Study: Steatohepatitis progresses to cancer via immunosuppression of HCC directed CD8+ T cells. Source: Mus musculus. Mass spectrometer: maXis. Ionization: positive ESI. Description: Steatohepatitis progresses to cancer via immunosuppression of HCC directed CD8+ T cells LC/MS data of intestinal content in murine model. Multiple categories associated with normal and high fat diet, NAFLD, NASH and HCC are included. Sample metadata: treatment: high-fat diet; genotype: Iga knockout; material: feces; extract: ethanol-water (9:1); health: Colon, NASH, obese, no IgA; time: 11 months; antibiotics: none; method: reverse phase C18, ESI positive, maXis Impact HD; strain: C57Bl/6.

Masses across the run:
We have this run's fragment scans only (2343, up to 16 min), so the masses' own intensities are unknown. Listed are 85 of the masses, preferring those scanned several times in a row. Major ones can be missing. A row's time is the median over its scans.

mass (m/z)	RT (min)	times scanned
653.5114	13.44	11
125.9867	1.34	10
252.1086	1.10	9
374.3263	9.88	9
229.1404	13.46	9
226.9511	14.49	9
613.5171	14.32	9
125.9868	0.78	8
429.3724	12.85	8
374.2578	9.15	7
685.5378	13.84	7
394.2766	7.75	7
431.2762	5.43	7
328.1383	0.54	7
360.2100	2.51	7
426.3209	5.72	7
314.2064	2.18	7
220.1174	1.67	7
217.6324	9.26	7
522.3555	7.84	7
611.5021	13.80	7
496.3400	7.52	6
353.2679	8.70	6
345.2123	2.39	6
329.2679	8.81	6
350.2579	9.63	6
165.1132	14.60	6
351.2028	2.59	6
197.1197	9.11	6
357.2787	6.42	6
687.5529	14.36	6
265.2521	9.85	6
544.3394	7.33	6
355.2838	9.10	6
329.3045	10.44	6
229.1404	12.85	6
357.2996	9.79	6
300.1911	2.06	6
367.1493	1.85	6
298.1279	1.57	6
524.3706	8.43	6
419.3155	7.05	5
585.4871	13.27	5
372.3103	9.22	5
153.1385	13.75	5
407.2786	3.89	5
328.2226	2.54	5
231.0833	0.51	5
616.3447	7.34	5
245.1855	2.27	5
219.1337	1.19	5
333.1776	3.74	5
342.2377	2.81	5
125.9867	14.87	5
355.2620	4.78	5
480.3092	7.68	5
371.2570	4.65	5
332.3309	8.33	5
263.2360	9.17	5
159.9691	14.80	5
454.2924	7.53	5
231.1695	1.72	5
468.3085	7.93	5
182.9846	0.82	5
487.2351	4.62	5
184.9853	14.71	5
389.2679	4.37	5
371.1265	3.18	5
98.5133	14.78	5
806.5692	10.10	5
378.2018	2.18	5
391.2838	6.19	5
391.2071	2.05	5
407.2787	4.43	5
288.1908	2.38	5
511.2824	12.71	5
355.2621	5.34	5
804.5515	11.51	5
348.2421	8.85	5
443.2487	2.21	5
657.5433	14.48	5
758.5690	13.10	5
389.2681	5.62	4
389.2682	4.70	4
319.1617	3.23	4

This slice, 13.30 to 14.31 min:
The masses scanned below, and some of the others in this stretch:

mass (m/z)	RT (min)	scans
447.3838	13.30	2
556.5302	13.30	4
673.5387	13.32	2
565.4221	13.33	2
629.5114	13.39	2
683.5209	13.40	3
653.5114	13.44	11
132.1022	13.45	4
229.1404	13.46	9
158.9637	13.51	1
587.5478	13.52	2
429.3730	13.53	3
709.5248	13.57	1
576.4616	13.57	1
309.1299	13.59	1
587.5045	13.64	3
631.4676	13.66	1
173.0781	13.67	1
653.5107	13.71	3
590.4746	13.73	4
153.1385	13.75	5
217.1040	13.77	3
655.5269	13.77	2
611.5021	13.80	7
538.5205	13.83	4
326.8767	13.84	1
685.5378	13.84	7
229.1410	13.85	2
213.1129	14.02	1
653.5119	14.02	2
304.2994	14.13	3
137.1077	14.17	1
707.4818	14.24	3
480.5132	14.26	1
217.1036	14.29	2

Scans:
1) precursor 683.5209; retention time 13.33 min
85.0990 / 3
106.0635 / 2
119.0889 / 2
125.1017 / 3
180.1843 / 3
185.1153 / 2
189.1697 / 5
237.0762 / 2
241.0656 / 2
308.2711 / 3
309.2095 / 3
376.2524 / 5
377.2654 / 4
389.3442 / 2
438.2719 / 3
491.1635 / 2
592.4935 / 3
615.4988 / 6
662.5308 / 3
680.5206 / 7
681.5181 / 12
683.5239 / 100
Best ion formula, uncertain: C43H71O6+. This scan alone may not settle the call.

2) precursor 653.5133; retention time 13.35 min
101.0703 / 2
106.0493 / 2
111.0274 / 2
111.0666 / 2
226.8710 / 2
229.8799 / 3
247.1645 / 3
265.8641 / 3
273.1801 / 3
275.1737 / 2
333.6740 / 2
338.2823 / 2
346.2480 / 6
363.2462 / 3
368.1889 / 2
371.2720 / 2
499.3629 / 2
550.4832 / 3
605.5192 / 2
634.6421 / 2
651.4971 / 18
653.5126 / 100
Small ions: 111.0666 C4H7N4+, 106.0493 C3H8NO3+, 101.0703 C4H9N2O+.

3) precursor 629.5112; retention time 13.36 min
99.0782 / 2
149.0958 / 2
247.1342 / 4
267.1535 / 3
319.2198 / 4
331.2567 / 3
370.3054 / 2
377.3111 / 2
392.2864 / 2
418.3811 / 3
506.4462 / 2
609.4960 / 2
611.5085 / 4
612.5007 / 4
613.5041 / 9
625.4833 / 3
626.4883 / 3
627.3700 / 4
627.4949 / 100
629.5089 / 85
Best ion formula, uncertain: C38H70NaO5+. This ion alone may not settle the call.

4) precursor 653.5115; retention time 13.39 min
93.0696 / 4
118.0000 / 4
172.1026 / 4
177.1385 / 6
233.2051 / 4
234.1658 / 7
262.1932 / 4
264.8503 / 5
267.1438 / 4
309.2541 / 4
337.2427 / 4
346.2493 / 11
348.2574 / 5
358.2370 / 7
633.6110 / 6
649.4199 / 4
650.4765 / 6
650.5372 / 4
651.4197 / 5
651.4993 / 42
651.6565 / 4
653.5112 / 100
Candidate ion formulas, none certain: C34H73N2O7S+, score 0.16. Small ions: 93.0696 C7H9+.

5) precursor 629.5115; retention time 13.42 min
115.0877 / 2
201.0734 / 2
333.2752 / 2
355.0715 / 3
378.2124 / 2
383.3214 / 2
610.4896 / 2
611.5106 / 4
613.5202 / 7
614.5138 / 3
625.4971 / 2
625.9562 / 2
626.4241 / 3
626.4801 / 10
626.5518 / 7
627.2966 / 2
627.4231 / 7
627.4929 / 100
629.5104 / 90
Best ion formula, uncertain: C40H69O5+. This scan alone may not settle the call.

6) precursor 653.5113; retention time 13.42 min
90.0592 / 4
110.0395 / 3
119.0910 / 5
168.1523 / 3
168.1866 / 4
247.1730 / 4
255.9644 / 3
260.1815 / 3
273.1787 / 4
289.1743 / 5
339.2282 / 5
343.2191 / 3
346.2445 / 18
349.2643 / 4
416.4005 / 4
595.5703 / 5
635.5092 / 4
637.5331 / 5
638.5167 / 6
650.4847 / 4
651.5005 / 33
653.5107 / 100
Best ion formula, uncertain: C40H70NaO5+. This ion alone may not settle the call.

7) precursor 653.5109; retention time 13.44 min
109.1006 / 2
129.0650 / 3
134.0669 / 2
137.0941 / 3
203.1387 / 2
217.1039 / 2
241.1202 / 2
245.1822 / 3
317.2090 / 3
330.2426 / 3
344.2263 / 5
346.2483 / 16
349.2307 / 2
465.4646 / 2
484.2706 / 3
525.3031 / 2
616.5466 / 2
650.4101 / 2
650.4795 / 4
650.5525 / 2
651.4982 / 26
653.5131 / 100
Best ion formula, uncertain: C40H70NaO5+. This ion alone may not settle the call.

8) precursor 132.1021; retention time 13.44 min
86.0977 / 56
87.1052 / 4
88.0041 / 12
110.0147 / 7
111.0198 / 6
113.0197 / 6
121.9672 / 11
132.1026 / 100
The ion is C6H14NO2+. This scan alone may not settle the call.

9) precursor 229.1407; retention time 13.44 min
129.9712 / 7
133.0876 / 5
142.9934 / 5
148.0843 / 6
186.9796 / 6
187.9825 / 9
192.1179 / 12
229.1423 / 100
Best ion formula, uncertain: C10H22NaO4+.

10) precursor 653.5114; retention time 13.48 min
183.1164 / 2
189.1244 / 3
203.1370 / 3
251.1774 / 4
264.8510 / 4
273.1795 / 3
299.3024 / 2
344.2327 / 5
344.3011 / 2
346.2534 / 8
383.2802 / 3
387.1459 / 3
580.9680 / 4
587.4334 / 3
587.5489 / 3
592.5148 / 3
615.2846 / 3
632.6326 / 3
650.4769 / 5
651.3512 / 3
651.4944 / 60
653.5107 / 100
Best ion formula, uncertain: C40H70NaO5+. This ion alone may not settle the call.

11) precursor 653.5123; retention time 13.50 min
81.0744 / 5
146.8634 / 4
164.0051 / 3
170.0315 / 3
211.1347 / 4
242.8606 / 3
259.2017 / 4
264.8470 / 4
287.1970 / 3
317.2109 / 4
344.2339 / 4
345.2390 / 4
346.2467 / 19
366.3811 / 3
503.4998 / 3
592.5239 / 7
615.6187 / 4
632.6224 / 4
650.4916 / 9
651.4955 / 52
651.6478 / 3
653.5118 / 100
Best ion formula, uncertain: C40H70NaO5+. This ion alone may not settle the call.

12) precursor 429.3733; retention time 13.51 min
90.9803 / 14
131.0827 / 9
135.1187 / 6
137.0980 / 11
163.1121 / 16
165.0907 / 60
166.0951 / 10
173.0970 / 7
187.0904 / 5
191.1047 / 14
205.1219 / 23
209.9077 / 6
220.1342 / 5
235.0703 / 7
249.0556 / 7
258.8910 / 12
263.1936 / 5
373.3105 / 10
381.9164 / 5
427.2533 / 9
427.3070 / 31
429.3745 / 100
Best ion formula, uncertain: C29H49O2+.

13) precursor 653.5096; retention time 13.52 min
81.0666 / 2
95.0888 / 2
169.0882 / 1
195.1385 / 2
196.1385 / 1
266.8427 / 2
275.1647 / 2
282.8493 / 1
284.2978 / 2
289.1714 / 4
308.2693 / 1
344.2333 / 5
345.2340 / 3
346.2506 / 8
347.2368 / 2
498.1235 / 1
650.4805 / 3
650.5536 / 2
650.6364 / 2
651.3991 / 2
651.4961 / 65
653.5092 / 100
Best ion formula, uncertain: C40H70NaO5+. This ion alone may not settle the call.

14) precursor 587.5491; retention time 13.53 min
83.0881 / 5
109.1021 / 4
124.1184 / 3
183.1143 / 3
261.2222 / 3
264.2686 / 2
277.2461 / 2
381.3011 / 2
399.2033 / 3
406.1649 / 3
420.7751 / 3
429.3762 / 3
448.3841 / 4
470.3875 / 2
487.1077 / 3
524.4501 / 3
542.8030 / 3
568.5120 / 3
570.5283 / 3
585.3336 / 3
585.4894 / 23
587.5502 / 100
Best ion formula, uncertain: C36H72N2NaO2+. This ion alone may not settle the call.

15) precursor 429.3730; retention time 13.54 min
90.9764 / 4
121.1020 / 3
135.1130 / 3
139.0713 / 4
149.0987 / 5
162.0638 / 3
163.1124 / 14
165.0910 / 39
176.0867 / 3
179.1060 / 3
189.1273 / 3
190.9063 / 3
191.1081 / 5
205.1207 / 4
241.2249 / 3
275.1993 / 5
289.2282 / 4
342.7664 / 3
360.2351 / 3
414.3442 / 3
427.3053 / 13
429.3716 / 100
The ion is C29H49O2+. This scan alone may not settle the call. (p = 0.97).
Peak assignments:
121.1020 C9H13+
163.1124 C11H15O+
165.0910 C10H13O2+
179.1060 C11H15O2+
189.1273 C13H17O+
429.3716 C29H49O2+ precursor

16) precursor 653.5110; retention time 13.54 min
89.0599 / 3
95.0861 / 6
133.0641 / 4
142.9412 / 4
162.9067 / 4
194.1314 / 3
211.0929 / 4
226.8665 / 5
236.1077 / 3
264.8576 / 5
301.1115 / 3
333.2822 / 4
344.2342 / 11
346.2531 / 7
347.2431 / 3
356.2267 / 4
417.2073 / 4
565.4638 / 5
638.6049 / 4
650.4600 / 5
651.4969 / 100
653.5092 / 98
Best ion formula, uncertain: C40H70NaO5+. This ion alone may not settle the call.

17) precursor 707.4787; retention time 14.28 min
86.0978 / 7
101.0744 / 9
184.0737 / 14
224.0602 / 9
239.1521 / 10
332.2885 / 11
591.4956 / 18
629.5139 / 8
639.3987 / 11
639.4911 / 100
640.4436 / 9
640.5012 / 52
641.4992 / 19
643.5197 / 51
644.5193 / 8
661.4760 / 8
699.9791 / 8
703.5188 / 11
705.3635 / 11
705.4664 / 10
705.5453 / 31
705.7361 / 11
No annotation.

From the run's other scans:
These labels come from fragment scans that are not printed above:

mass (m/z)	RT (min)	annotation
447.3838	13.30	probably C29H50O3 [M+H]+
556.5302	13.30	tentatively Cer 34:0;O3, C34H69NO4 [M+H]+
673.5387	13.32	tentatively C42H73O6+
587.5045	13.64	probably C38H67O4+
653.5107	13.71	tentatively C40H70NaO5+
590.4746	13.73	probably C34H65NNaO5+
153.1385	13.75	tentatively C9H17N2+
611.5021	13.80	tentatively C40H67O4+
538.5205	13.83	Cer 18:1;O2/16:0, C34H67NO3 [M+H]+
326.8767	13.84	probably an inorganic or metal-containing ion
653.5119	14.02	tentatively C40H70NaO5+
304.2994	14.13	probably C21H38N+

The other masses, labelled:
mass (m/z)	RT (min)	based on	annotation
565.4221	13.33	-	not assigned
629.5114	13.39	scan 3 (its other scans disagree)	tentatively C38H70NaO5+
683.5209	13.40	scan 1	tentatively C43H71O6+
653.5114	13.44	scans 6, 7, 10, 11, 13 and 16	tentatively C40H70NaO5+
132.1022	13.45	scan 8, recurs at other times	probably C6H14NO2+ (perhaps background, or a peak's tail)
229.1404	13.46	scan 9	tentatively C10H22NaO4+
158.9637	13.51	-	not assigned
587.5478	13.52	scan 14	tentatively C36H72N2NaO2+
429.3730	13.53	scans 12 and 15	tentatively C29H49O2+
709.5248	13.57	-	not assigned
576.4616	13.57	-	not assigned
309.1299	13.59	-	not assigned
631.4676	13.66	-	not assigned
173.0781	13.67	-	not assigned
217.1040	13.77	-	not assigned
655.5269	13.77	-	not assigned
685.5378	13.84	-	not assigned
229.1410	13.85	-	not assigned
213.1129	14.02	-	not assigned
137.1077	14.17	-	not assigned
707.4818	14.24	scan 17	not assigned
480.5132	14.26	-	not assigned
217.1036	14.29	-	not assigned